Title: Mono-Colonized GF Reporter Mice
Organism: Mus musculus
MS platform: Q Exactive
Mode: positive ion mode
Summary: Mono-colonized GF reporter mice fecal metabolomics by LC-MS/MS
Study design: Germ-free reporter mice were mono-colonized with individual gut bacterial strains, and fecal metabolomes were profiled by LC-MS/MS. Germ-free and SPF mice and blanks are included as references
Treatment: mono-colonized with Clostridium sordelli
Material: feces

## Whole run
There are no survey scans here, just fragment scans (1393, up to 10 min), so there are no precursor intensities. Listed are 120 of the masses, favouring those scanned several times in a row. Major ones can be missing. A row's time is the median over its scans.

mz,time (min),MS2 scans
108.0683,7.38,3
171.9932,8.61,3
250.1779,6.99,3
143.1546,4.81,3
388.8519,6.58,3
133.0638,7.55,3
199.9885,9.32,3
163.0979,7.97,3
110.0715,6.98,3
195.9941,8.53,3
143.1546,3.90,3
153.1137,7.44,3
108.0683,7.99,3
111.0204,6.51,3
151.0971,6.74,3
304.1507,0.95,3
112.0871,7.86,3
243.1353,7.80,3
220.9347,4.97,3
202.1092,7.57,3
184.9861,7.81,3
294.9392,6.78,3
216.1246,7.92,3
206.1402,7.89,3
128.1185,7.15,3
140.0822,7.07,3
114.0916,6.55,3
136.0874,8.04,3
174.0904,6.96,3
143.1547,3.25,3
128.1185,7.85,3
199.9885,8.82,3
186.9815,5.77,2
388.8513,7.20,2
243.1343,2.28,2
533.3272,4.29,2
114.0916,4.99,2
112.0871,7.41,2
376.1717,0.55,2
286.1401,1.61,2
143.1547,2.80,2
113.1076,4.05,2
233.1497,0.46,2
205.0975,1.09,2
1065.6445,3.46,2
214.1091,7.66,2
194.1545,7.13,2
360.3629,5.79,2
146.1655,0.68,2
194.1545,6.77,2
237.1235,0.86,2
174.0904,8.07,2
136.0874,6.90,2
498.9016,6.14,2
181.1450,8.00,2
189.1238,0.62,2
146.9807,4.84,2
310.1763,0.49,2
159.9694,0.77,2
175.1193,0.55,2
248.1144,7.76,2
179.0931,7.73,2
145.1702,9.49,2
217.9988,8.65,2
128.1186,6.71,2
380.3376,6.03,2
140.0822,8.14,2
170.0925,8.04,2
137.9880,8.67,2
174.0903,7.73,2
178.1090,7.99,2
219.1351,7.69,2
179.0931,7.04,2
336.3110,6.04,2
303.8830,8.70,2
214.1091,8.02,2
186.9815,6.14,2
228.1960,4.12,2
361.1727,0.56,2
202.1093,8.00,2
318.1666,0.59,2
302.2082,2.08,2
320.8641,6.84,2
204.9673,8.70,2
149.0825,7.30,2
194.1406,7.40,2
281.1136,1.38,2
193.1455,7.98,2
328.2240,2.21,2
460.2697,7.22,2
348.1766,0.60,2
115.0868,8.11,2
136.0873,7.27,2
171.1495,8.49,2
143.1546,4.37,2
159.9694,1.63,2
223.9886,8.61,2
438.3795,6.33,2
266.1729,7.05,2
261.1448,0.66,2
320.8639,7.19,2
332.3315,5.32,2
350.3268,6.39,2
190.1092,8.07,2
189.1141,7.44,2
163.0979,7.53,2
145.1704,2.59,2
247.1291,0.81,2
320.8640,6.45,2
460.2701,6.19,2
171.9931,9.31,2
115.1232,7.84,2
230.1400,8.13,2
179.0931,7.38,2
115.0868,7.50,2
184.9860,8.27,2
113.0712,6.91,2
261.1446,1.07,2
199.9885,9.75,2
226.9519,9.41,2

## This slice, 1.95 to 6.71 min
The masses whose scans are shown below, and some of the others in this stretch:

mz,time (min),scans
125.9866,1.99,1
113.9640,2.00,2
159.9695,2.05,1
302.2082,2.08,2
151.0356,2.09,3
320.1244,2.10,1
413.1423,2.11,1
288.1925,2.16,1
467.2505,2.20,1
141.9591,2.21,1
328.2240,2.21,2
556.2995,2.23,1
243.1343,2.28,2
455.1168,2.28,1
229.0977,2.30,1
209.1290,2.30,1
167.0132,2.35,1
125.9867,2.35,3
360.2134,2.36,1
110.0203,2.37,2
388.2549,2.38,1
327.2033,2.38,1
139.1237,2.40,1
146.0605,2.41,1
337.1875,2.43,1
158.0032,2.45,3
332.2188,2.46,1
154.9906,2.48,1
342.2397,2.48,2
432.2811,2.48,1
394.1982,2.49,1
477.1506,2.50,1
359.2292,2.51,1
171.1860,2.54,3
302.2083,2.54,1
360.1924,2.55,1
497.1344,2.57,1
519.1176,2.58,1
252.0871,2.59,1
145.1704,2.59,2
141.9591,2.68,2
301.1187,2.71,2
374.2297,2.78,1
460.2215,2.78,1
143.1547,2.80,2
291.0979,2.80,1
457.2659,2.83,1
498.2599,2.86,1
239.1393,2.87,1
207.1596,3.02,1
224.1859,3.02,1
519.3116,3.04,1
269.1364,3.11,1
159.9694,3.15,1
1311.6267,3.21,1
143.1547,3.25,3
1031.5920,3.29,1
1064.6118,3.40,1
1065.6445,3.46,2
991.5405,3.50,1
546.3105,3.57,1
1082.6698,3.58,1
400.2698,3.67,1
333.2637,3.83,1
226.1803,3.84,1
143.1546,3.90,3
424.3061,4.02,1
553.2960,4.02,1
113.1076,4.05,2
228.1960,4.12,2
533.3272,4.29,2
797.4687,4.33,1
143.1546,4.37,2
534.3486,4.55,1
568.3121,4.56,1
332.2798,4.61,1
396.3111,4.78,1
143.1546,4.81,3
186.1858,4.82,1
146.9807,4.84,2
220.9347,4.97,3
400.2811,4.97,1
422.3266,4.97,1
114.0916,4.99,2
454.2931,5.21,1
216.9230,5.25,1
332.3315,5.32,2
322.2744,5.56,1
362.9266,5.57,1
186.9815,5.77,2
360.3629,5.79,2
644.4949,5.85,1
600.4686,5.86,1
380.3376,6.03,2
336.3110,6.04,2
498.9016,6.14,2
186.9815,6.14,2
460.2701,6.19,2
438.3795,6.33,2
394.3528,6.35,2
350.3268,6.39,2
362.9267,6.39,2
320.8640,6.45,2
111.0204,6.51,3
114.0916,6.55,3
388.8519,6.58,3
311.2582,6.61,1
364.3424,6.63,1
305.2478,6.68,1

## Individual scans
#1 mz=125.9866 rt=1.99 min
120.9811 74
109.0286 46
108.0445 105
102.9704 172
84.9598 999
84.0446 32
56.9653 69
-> Reads as calcium adduct ion (CaC3H4NO2+).

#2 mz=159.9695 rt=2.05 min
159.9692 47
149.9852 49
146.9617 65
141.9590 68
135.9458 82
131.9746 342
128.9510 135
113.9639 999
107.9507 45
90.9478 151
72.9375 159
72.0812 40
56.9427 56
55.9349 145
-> Likely inorganic or metal-containing ion.

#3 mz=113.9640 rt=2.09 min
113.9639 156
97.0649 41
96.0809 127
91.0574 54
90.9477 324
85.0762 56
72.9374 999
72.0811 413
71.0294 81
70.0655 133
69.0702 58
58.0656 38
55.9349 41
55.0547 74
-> Reads as iron adduct ion (FeC2H4NO+). This scan alone may not settle the call.

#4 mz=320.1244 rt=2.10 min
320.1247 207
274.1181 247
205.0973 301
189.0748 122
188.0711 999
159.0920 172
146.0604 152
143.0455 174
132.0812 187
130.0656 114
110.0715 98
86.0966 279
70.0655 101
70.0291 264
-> [M+H]+ of C15H17N3O5; a weak lead is NC(CC(=O)NC(Cc1c[nH]c2ccccc12)C(=O)O)C(=O)O or something close to it.
Fragment ions:
320.1247 precursor
274.1181 C14H16N3O3+ (CH2O2 lost)
205.0973 C11H13N2O2+
188.0711 C11H10NO2+
159.0920 C10H11N2+
146.0604 C9H8NO+
143.0455 C5H7N2O3+
132.0812 C9H10N+
130.0656 C9H8N+
110.0715 C5H8N3+
86.0966 C5H12N+
70.0655 C4H8N+
70.0291 C3H4NO+
Ranked candidates for C15H17N3O5 [M+H]+:
NC(CC(=O)NC(Cc1c[nH]c2ccccc12)C(=O)O)C(=O)O (40%)
aspartyltryptophan, NC(CC(=O)O)C(=O)NC(Cc1c[nH]c2ccccc12)C(=O)O (21%)
not listed (39%)

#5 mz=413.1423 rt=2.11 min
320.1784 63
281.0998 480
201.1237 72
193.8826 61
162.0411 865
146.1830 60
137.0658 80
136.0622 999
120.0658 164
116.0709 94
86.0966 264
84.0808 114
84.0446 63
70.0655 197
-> Likely N6-Threonylcarbamoyladenosine, CC(O)C(NC(=O)Nc1ncnc2c1ncn2C1OC(CO)C(O)C1O)C(=O)O (C15H20N6O8, [M+H]+). Likely class: Purine nucleosides.
Fragment ions:
281.0998 C10H13N6O4+ (*n1cnc2c(NC(=O)NC(C(=O)O)C(C)O)ncnc21)
201.1237 C9H17N2O3+
162.0411 C6H4N5O+
136.0622 C5H6N5+ protonated adenine
120.0658 C4H10NO3+ (*NC(C(=O)O)C(C)O)
116.0709 C5H10NO2+
86.0966 C5H12N+
84.0808 C5H10N+
84.0446 C4H6NO+
70.0655 C4H8N+
Ranked candidates for C15H20N6O8 [M+H]+:
N6-Threonylcarbamoyladenosine, CC(O)C(NC(=O)Nc1ncnc2c1ncn2C1OC(CO)C(O)C1O)C(=O)O (72%)
not listed (28%)

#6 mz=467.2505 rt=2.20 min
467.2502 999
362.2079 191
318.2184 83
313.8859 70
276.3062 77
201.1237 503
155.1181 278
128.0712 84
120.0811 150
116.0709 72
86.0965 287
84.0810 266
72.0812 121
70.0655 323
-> Ion formula probably C22H35N4O7+. This scan alone may not settle the call.
Fragment ions:
467.2502 precursor
362.2079 C19H28N3O4+
318.2184 C18H28N3O2+
201.1237 C9H17N2O3+
155.1181 C8H15N2O+
128.0712 C6H10NO2+
120.0811 C8H10N+
116.0709 C5H10NO2+
86.0965 C5H12N+
84.0810 C5H10N+
72.0812 C4H10N+
70.0655 C4H8N+

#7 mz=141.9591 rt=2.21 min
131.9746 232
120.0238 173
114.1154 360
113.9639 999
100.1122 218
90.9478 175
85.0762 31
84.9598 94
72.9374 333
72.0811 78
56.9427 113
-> Likely inorganic or metal-containing ion.

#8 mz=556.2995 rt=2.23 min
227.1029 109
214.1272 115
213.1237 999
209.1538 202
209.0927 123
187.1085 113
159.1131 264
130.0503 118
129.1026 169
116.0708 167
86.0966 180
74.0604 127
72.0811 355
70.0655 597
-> Ion C25H42N5O9+, likely [M+H]+ of C25H41N5O9; structure open. Likely class: Polypeptides. This scan alone may not settle the call.
Fragment ions:
227.1029 C10H15N2O4+
213.1237 C10H17N2O3+
209.1538 C13H21O2+
209.0927 C10H13N2O3+
187.1085 C8H15N2O3+
159.1131 C7H15N2O2+
130.0503 C5H8NO3+
129.1026 C6H13N2O+
116.0708 C5H10NO2+
86.0966 C5H12N+
74.0604 C3H8NO+
72.0811 C4H10N+
70.0655 C4H8N+
Ranked candidates for C25H41N5O9 [M+H]+:
CC(=O)NC(C(=O)NC(C(=O)NC(C(=O)N1CCCC1C(=O)N1CCCC1C(=O)O)C(C)C)C(C)O)C(C)O (in silico) (16%)
not listed (84%)

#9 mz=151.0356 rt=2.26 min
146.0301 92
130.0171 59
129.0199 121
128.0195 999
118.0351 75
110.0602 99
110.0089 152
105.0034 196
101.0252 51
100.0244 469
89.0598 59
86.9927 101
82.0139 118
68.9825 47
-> Reads as magnesium adduct ion (MgC5H7N2O2+).

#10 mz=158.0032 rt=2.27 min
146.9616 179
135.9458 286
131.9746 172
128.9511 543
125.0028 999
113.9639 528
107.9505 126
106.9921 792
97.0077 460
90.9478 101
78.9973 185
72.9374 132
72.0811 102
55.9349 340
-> Reads as iron adduct ion (FeC5H10O2+). This scan alone may not settle the call.

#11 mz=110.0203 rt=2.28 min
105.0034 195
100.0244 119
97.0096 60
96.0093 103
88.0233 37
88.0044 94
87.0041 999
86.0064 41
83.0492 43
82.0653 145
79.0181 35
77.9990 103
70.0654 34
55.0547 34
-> Likely inorganic or metal-containing ion.

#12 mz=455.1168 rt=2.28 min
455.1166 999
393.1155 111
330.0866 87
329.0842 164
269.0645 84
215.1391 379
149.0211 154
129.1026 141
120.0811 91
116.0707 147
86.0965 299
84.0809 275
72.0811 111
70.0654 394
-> Fragments with one fitting formula: 129.1026 C6H13N2O+, 120.0811 C8H10N+, 116.0707 C5H10NO2+, 86.0965 C5H12N+, 84.0809 C5H10N+, 72.0811 C4H10N+, 70.0654 C4H8N+. Commonly read as 120.0811 (phenylalanine immonium), 86.0965 (leucine or isoleucine immonium), 84.0809 (lysine or pipecolate immonium), though other structures fit. Ranked ion formulas (unconfirmed): C14H24N4O11P+ 0.11. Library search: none.

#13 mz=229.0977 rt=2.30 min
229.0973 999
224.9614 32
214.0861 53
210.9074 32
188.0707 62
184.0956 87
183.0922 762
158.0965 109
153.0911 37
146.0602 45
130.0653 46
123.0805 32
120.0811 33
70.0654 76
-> [M+H]+ of C13H12N2O2; best candidate, uncertain: CC1=NC(C(=O)O)Cc2c1[nH]c1ccccc21.
Fragment ions:
229.0973 precursor
188.0707 C11H10NO2+ (C2H3N lost)
183.0922 C12H11N2+ (CH2O2 lost)
158.0965 C11H12N+ (C2HNO2 lost)
146.0602 C9H8NO+ (C4H5NO lost)
130.0653 C9H8N+ (C4H5NO2 lost)
120.0811 C8H10N+
70.0654 C4H8N+
Ranked candidates for C13H12N2O2 [M+H]+:
CC1=NC(C(=O)O)Cc2c1[nH]c1ccccc21 (53%)
not listed (47%)

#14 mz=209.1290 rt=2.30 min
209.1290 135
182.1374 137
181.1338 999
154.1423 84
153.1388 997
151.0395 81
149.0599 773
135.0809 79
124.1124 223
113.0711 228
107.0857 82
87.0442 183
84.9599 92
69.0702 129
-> Ion formula probably C11H17N2O2+.
Fragment ions:
209.1290 precursor
181.1338 C10H17N2O+ (CO lost)
153.1388 C9H17N2+ (C2O2 lost)
149.0599 C9H9O2+ (C2H8N2 lost)
135.0809 C9H11O+ (C2H6N2O lost)
124.1124 C8H14N+ (C3H3NO2 lost)
113.0711 C5H9N2O+ (C6H8O lost)
107.0857 C8H11+
87.0442 C4H7O2+
69.0702 C5H9+

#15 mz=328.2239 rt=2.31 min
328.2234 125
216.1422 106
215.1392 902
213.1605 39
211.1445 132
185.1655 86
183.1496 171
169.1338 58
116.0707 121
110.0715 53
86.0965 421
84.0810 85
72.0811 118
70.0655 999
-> Ion C16H30N3O4+, likely [M+H]+ of C16H29N3O4; structure open.
Fragment ions:
328.2234 precursor
215.1392 C10H19N2O3+
211.1445 C11H19N2O2+
185.1655 C10H21N2O+
183.1496 C10H19N2O+
169.1338 C9H17N2O+
116.0707 C5H10NO2+
110.0715 C5H8N3+
86.0965 C5H12N+
84.0810 C5H10N+
72.0811 C4H10N+
70.0655 C4H8N+
Ranked candidates for C16H29N3O4 [M+H]+:
Ile-Pro-Val, CCC(C)C(N)C(=O)N1CCCC1C(=O)NC(C(=O)O)C(C)C (28%)
Leu-Pro-Val, CC(C)CC(N)C(=O)N1CCCC1C(=O)NC(C(=O)O)C(C)C (10%)
CCC(C)C(NC(=O)C1CCCN1C(=O)C(N)C(C)C)C(=O)O (3%)
not listed (59%)

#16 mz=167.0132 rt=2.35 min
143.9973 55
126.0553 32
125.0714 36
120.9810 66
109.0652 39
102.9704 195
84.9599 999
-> Likely inorganic or metal-containing ion.

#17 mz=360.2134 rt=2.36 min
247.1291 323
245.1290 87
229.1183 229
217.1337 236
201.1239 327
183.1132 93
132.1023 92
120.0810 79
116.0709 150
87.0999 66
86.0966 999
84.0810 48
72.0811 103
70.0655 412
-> Ion C16H30N3O6+, likely [M+H]+ of C16H29N3O6; structure open.
Fragment ions:
247.1291 C10H19N2O5+
245.1290 C14H17N2O2+
229.1183 C10H17N2O4+
217.1337 C13H17N2O+
201.1239 C9H17N2O3+
183.1132 C9H15N2O2+
132.1023 C6H14NO2+
120.0810 C8H10N+
116.0709 C5H10NO2+
86.0966 C5H12N+
84.0810 C5H10N+
72.0811 C4H10N+
70.0655 C4H8N+
Ranked candidates for C16H29N3O6 [M+H]+:
Ile-Asp-Ile, CCC(C)C(N)C(=O)NC(CC(=O)O)C(=O)NC(C(=O)O)C(C)CC (13%)
Leu-Asp-Ile, CCC(C)C(NC(=O)C(CC(=O)O)NC(=O)C(N)CC(C)C)C(=O)O (8%)
Ile-Asp-Leu, CCC(C)C(N)C(=O)NC(CC(=O)O)C(=O)NC(CC(C)C)C(=O)O (6%)
Leu-Asp-Leu, CC(C)CC(N)C(=O)NC(CC(=O)O)C(=O)NC(CC(C)C)C(=O)O (6%)
not listed (67%)

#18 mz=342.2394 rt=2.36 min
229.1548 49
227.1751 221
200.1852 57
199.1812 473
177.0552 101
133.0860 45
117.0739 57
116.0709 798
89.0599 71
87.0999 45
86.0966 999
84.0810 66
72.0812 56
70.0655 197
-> [M+H]+ of C17H31N3O4; a weak lead is Ile-Ile-Pro, CCC(C)C(N)C(=O)NC(C(=O)N1CCCC1C(=O)O)C(C)CC or something close to it. Likely class: Carboxylic acids and derivatives.
Fragment ions:
229.1548 C11H21N2O3+
227.1751 C12H23N2O2+
199.1812 C11H23N2O+
177.0552 C10H9O3+
116.0709 C5H10NO2+
86.0966 C5H12N+
84.0810 C5H10N+
72.0812 C4H10N+
70.0655 C4H8N+
Ranked candidates for C17H31N3O4 [M+H]+:
Ile-Ile-Pro, CCC(C)C(N)C(=O)NC(C(=O)N1CCCC1C(=O)O)C(C)CC (25%)
Ile-Leu-Pro, CCC(C)C(N)C(=O)NC(CC(C)C)C(=O)N1CCCC1C(=O)O (8%)
Leu-Ile-Pro, CCC(C)C(NC(=O)C(N)CC(C)C)C(=O)N1CCCC1C(=O)O (5%)
Leu-Leu-Pro, CC(C)CC(N)C(=O)NC(CC(C)C)C(=O)N1CCCC1C(=O)O (5%)
not listed (57%)

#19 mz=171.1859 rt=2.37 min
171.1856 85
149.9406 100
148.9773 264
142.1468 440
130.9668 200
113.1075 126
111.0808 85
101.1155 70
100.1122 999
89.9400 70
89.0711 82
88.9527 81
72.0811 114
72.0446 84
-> Ion C10H23N2+, likely [M+H]+ of C10H22N2; structure open.
Fragment ions:
171.1856 precursor
113.1075 C6H13N2+ (C4H10 lost)
100.1122 C6H14N+ (C4H9N lost)
72.0811 C4H10N+ (C6H13N lost)
Ranked candidates for C10H22N2 [M+H]+:
N,N,N',N'-tetraethylethene-1,2-diamine, CCN(C=CN(CC)CC)CC (17%)
not listed (83%)

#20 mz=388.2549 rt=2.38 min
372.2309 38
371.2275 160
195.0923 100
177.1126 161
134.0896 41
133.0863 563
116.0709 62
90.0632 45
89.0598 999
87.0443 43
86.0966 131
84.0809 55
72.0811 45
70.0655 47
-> Likely Octaethylene glycol, OCCOCCOCCOCCOCCOCCOCCOCCO (C16H34O9, [M+NH4]+).
Fragment ions:
371.2275 C16H35O9+ (NH3 lost)
177.1126 C8H17O4+ (*CCOCCOCCOCCO)
133.0863 C6H13O3+ (*CCOCCOCCO)
89.0598 C4H9O2+ (*CCOCCO)
87.0443 C4H7O2+
Ranked candidates for C16H34O9 [M+NH4]+:
Octaethylene glycol, OCCOCCOCCOCCOCCOCCOCCOCCO (88%)
not listed (12%)

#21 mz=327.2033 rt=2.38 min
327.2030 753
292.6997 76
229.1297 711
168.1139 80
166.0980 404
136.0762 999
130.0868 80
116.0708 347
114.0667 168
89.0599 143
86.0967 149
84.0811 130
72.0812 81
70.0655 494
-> Ion C15H27N4O4+, likely [M+H]+ of C15H26N4O4; structure open.
Fragment ions:
327.2030 precursor
229.1297 C9H17N4O3+ (C6H10O lost)
168.1139 C8H14N3O+
166.0980 C8H12N3O+
136.0762 C8H10NO+
130.0868 C6H12NO2+
116.0708 C5H10NO2+
114.0667 C4H8N3O+
86.0967 C5H12N+
84.0811 C5H10N+
72.0812 C4H10N+
70.0655 C4H8N+

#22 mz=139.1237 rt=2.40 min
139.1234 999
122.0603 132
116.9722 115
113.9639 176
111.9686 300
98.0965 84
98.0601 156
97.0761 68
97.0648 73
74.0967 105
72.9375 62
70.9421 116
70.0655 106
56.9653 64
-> Ion formula probably C8H15N2+. The call may need more than this one scan.

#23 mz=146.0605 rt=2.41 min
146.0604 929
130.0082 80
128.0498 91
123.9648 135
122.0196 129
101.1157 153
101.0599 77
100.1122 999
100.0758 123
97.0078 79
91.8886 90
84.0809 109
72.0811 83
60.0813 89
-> The ion is C9H8NO+. This scan alone may not settle the call. Much of the strong signal is not assigned to this ion.

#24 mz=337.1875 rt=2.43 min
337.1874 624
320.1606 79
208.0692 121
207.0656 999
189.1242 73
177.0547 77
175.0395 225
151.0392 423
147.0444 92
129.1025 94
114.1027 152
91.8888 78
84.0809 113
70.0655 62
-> [M+H]+ of C16H24N4O4; probably Sinapoylagmatine, COc1cc(C=CC(=O)NCCCCN=C(N)N)cc(OC)c1O or a near isomer.
Fragment ions:
337.1874 precursor
320.1606 C16H22N3O4+ (NH3 lost)
207.0656 C11H11O4+
189.1242 C8H17N2O3+
177.0547 C10H9O3+
175.0395 C10H7O3+
151.0392 C8H7O3+
147.0444 C9H7O2+
129.1025 C6H13N2O+
114.1027 C5H12N3+
84.0809 C5H10N+
70.0655 C4H8N+
Ranked candidates for C16H24N4O4 [M+H]+:
Sinapoylagmatine, COc1cc(C=CC(=O)NCCCCN=C(N)N)cc(OC)c1O (42%)
not listed (58%)

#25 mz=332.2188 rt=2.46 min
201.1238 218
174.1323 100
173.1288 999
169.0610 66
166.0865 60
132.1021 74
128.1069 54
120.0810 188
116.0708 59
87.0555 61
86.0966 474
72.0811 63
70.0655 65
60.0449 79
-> Ion C15H30N3O5+, likely [M+H]+ of C15H29N3O5; structure open.
Fragment ions:
201.1238 C9H17N2O3+
173.1288 C8H17N2O2+
169.0610 C7H9N2O3+
166.0865 C9H12NO2+
132.1021 C6H14NO2+
128.1069 C7H14NO+
120.0810 C8H10N+
116.0708 C5H10NO2+
87.0555 C3H7N2O+
86.0966 C5H12N+
72.0811 C4H10N+
70.0655 C4H8N+
60.0449 C2H6NO+
Ranked candidates for C15H29N3O5 [M+H]+:
Ser-Ile-Ile, CCC(C)C(NC(=O)C(NC(=O)C(N)CO)C(C)CC)C(=O)O (16%)
Ser-Ile-Leu, CCC(C)C(NC(=O)C(N)CO)C(=O)NC(CC(C)C)C(=O)O (10%)
Ser-Leu-Leu, CC(C)CC(NC(=O)C(CC(C)C)NC(=O)C(N)CO)C(=O)O (4%)
Ser-Leu-Ile, CCC(C)C(NC(=O)C(CC(C)C)NC(=O)C(N)CO)C(=O)O (4%)
not listed (66%)

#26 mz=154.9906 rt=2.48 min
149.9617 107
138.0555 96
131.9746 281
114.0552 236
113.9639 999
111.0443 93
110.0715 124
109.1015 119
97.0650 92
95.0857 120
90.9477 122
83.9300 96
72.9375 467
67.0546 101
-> Reads as iron adduct ion (FeC4H7N2O+).

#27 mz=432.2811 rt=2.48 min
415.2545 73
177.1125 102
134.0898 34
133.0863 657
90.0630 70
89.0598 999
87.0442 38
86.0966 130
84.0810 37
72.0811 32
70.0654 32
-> Likely Nonaethylene glycol, OCCOCCOCCOCCOCCOCCOCCOCCOCCO (C18H38O10, [M+NH4]+). Likely class: Organooxygen compounds.
Fragment ions:
415.2545 C18H39O10+ (NH3 lost)
177.1125 C8H17O4+ (*CCOCCOCCOCCO)
133.0863 C6H13O3+ (*CCOCCOCCO)
89.0598 C4H9O2+ (*CCOCCO)
Ranked candidates for C18H38O10 [M+NH4]+:
Nonaethylene glycol, OCCOCCOCCOCCOCCOCCOCCOCCOCCO (86%)
not listed (14%)

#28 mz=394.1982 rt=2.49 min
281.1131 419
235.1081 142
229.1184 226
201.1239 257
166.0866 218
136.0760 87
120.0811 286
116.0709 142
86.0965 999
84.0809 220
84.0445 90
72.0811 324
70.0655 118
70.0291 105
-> Ion C19H28N3O6+, likely [M+H]+ of C19H27N3O6; structure open.
Fragment ions:
281.1131 C13H17N2O5+
235.1081 C12H15N2O3+
229.1184 C10H17N2O4+
201.1239 C9H17N2O3+
166.0866 C9H12NO2+
136.0760 C8H10NO+
120.0811 C8H10N+
116.0709 C5H10NO2+
86.0965 C5H12N+
84.0809 C5H10N+
84.0445 C4H6NO+
72.0811 C4H10N+
70.0655 C4H8N+
70.0291 C3H4NO+
Ranked candidates for C19H27N3O6 [M+H]+:
Ile-Asp-Phe, CCC(C)C(N)C(=O)NC(CC(=O)O)C(=O)NC(Cc1ccccc1)C(=O)O (16%)
not listed (84%)

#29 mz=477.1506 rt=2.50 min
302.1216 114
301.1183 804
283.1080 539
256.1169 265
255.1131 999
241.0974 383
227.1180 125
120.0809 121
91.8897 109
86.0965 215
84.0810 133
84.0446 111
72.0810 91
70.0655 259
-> Ion C22H25N2O10+, likely [M+H]+ of C22H24N2O10; structure open.
Fragment ions:
301.1183 C16H17N2O4+
283.1080 C16H15N2O3+
255.1131 C15H15N2O2+
241.0974 C14H13N2O2+
227.1180 C14H15N2O+
120.0809 C8H10N+
86.0965 C5H12N+
84.0810 C5H10N+
84.0446 C4H6NO+
72.0810 C4H10N+
70.0655 C4H8N+

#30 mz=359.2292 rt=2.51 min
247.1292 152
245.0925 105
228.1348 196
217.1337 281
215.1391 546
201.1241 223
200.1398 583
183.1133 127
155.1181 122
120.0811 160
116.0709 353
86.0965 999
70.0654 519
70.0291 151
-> [M+H]+ of C16H30N4O5; a weak lead is Asn-Leu-Ile, CCC(C)C(NC(=O)C(CC(C)C)NC(=O)C(N)CC(N)=O)C(=O)O or something close to it. Likely class: Polypeptides.
Fragment ions:
247.1292 C10H19N2O5+
228.1348 C10H18N3O3+
217.1337 C13H17N2O+
215.1391 C10H19N2O3+
201.1241 C9H17N2O3+
200.1398 C9H18N3O2+
183.1133 C9H15N2O2+
155.1181 C8H15N2O+
120.0811 C8H10N+
116.0709 C5H10NO2+
86.0965 C5H12N+
70.0654 C4H8N+
70.0291 C3H4NO+

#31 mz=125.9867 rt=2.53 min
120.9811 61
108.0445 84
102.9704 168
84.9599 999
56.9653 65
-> Reads as calcium adduct ion (CaC3H4NO2+).

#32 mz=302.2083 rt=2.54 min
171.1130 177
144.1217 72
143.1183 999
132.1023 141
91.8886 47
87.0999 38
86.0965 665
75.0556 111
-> Ion C14H28N3O4+, likely [M+H]+ of C14H27N3O4; structure open.
Fragment ions:
171.1130 C8H15N2O2+
143.1183 C7H15N2O+
132.1023 C6H14NO2+
86.0965 C5H12N+
75.0556 C2H7N2O+
Ranked candidates for C14H27N3O4 [M+H]+:
Gly-Ile-Ile, CCC(C)C(NC(=O)C(NC(=O)CN)C(C)CC)C(=O)O (17%)
Gly-Leu-Ile, CCC(C)C(NC(=O)C(CC(C)C)NC(=O)CN)C(=O)O (5%)
Gly-Ile-Leu, CCC(C)C(NC(=O)CN)C(=O)NC(CC(C)C)C(=O)O (4%)
not listed (74%)

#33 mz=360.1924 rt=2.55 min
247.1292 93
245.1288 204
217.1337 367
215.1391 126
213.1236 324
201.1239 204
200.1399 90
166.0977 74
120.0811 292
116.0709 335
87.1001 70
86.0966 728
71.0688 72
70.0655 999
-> [M+H]+ of C19H25N3O4; probably Phe-Pro-Pro, NC(Cc1ccccc1)C(=O)N1CCCC1C(=O)N1CCCC1C(=O)O or a near isomer. Likely class: Polypeptides.
Fragment ions:
245.1288 C14H17N2O2+
217.1337 C13H17N2O+
215.1391 C10H19N2O3+
213.1236 C10H17N2O3+
201.1239 C9H17N2O3+
200.1399 C9H18N3O2+
166.0977 C8H12N3O+
120.0811 C8H10N+
116.0709 C5H10NO2+
86.0966 C5H12N+
70.0655 C4H8N+

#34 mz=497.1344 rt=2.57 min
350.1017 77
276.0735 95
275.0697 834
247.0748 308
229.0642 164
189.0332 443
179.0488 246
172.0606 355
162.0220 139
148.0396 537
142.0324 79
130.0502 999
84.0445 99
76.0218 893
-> Ion C20H25N4O9S+, likely [M+H]+ of C20H24N4O9S; structure open.
Fragment ions:
350.1017 C12H20N3O7S+
172.0606 C7H10NO4+
162.0220 C5H8NO3S+
148.0396 C8H6NO2+
142.0324 C6H8NOS+
130.0502 C5H8NO3+
84.0445 C4H6NO+
76.0218 C2H6NS+

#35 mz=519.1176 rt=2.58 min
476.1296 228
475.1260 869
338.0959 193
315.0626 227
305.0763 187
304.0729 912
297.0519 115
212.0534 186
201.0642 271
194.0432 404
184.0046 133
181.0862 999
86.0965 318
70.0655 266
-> Elutes with scan 34, and together they fit one molecule, C20H24N4O9S, as [M+H]+ there and [M+Na]+ here. The ion is then C20H24N4NaO9S+.
Fragment ions:
475.1260 C19H24N4NaO7S+ (CO2 lost)
201.0642 C9H10N2NaO2+
194.0432 C7H9NNaO4+
184.0046 C5H7NNaO3S+
181.0862 C10H13O3+
86.0965 C5H12N+
70.0655 C4H8N+

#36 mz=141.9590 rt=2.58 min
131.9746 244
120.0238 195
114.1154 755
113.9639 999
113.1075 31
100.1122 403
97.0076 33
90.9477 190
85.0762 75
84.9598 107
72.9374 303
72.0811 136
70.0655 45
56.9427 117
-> Likely inorganic or metal-containing ion.

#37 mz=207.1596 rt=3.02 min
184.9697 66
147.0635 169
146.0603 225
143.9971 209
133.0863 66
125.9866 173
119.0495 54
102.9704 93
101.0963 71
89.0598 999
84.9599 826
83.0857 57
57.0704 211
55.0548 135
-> Likely Triethylene glycol monobutyl ether, CCCCOCCOCCOCCO (C10H22O4, [M+H]+). Much of the strong signal is not assigned to this ion.

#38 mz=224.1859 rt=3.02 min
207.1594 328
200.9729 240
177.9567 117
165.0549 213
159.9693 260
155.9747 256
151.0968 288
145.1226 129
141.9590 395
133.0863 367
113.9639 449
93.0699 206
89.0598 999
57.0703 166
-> Elutes with scan 37, and the two masses fit one molecule, C10H22O4, as [M+H]+ there and [M+NH4]+ here. Best structure, with high confidence: Triethylene glycol monobutyl ether, CCCCOCCOCCOCCO (C10H22O4, [M+NH4]+).

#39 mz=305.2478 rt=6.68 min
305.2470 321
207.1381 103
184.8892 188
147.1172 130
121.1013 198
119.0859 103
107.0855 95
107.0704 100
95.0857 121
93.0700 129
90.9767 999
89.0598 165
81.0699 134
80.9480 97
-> The ion is C20H33O2+.

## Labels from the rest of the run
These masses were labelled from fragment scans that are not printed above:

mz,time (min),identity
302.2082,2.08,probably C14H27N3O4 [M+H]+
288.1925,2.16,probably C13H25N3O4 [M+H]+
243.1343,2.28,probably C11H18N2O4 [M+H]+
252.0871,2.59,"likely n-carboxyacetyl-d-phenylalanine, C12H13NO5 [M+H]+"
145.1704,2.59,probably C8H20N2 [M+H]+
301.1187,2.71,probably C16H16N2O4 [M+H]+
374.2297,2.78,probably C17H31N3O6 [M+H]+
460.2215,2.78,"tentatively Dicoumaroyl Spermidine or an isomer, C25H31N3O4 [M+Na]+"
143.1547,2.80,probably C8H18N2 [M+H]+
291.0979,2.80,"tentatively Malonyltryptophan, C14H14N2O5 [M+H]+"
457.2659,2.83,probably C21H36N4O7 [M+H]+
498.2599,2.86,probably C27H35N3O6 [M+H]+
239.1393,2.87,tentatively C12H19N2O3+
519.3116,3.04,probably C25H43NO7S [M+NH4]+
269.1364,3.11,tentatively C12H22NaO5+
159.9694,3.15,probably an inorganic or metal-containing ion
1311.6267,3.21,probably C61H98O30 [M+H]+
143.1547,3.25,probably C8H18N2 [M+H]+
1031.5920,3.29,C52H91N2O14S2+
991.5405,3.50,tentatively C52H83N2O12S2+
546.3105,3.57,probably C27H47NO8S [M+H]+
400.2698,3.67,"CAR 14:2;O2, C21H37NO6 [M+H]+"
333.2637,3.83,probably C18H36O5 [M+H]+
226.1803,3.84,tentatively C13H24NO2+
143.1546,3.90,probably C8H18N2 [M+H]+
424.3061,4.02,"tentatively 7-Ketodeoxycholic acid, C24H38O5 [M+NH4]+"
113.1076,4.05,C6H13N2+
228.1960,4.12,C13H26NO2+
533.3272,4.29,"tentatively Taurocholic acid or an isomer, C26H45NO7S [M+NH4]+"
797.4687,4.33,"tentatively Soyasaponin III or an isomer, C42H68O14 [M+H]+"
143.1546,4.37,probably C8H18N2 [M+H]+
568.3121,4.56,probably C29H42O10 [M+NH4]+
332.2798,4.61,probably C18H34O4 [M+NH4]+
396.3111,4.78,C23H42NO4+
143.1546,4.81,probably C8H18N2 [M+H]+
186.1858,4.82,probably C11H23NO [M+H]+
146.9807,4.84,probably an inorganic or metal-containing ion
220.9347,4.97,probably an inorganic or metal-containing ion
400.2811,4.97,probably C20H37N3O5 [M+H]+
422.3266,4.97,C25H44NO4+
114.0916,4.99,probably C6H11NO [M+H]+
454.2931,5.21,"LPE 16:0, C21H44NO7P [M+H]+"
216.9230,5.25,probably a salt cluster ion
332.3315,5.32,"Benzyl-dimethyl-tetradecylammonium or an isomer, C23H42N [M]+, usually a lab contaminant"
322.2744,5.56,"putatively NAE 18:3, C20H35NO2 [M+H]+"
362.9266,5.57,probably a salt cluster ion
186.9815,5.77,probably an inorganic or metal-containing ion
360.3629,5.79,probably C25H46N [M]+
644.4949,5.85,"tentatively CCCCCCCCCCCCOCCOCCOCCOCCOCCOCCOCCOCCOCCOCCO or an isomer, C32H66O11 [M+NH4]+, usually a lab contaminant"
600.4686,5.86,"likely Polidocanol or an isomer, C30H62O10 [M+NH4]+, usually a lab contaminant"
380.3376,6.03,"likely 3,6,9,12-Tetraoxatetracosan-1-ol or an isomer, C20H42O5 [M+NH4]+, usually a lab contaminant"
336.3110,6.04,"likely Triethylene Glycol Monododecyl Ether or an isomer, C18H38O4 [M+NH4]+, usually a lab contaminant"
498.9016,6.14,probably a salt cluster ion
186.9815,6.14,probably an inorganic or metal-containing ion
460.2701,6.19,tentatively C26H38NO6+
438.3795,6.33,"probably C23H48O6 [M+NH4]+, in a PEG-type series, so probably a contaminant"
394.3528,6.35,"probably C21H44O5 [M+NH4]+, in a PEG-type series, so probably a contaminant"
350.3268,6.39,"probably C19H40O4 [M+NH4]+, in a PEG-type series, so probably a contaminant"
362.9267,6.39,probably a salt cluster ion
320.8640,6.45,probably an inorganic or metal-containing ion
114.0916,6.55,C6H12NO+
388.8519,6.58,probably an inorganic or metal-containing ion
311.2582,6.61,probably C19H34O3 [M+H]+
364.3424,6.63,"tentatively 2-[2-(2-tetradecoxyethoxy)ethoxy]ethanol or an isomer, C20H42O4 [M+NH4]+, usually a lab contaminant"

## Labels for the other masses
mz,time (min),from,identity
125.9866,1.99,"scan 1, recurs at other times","probably a calcium adduct ion (perhaps background, or a peak's tail)"
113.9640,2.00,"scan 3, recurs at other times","probably an iron adduct ion (perhaps background, or a peak's tail)"
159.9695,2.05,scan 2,probably an inorganic or metal-containing ion
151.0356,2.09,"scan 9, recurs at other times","probably a magnesium adduct ion (perhaps background, or a peak's tail)"
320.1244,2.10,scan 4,"tentatively NC(CC(=O)NC(Cc1c[nH]c2ccccc12)C(=O)O)C(=O)O or an isomer, C15H17N3O5 [M+H]+"
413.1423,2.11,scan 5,"likely N6-Threonylcarbamoyladenosine, C15H20N6O8 [M+H]+"
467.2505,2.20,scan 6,tentatively C22H35N4O7+
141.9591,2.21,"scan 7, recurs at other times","probably an inorganic or metal-containing ion (perhaps background, or a peak's tail)"
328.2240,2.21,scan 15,probably C16H29N3O4 [M+H]+
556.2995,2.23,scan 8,probably C25H41N5O9 [M+H]+
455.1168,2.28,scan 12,not assigned
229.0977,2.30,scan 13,"tentatively CC1=NC(C(=O)O)Cc2c1[nH]c1ccccc21, C13H12N2O2 [M+H]+"
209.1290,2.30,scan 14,tentatively C11H17N2O2+
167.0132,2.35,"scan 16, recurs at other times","probably an inorganic or metal-containing ion (perhaps background, or a peak's tail)"
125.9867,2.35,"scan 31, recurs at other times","probably a calcium adduct ion (perhaps background, or a peak's tail)"
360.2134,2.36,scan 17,probably C16H29N3O6 [M+H]+
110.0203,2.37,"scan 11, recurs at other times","probably an inorganic or metal-containing ion (perhaps background, or a peak's tail)"
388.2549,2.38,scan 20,"likely Octaethylene glycol, C16H34O9 [M+NH4]+, usually a lab contaminant"
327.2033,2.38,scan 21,probably C15H26N4O4 [M+H]+
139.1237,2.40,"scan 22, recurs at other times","tentatively C8H15N2+ (perhaps background, or a peak's tail)"
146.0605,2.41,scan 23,probably C9H8NO+ (the spectrum may be mixed)
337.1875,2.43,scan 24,"likely Sinapoylagmatine or an isomer, C16H24N4O4 [M+H]+"
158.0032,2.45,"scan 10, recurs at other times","probably an iron adduct ion (perhaps background, or a peak's tail)"
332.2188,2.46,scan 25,probably C15H29N3O5 [M+H]+
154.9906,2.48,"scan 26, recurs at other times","probably an iron adduct ion (perhaps background, or a peak's tail)"
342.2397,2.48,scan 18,"tentatively Ile-Ile-Pro or an isomer, C17H31N3O4 [M+H]+"
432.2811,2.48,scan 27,"likely Nonaethylene glycol, C18H38O10 [M+NH4]+, usually a lab contaminant"
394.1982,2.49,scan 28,probably C19H27N3O6 [M+H]+
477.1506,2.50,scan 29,probably C22H24N2O10 [M+H]+
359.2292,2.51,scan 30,"tentatively Asn-Leu-Ile or an isomer, C16H30N4O5 [M+H]+"
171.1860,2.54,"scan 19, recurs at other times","probably C10H22N2 [M+H]+ (perhaps background, or a peak's tail)"
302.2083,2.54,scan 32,probably C14H27N3O4 [M+H]+
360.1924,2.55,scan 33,"likely Phe-Pro-Pro or an isomer, C19H25N3O4 [M+H]+"
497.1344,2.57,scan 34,probably C20H24N4O9S [M+H]+
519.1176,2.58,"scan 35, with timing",probably [M+Na]+ of the molecule that gives 497.1344 (C20H24N4O9S)
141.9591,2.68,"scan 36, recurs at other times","probably an inorganic or metal-containing ion (perhaps background, or a peak's tail)"
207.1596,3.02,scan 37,"likely Triethylene glycol monobutyl ether, C10H22O4 [M+H]+ (the spectrum may be mixed), usually a lab contaminant"
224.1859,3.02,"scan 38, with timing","probably [M+NH4]+ of the molecule that gives 207.1596 (likely Triethylene glycol monobutyl ether), usually a lab contaminant"
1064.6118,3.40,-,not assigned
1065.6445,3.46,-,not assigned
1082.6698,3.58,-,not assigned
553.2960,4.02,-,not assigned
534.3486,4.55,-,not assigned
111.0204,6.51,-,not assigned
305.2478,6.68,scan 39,probably C20H33O2+

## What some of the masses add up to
- At 2.57 min, 2 masses probably come from one molecule, C20H24N4O9S: 497.1344 [M+H]+ and 519.1176 [M+Na]+.
- At 3.02 min, 2 masses probably come from one molecule, likely Triethylene glycol monobutyl ether (C10H22O4), usually a lab contaminant: 207.1596 [M+H]+ and 224.1859 [M+NH4]+.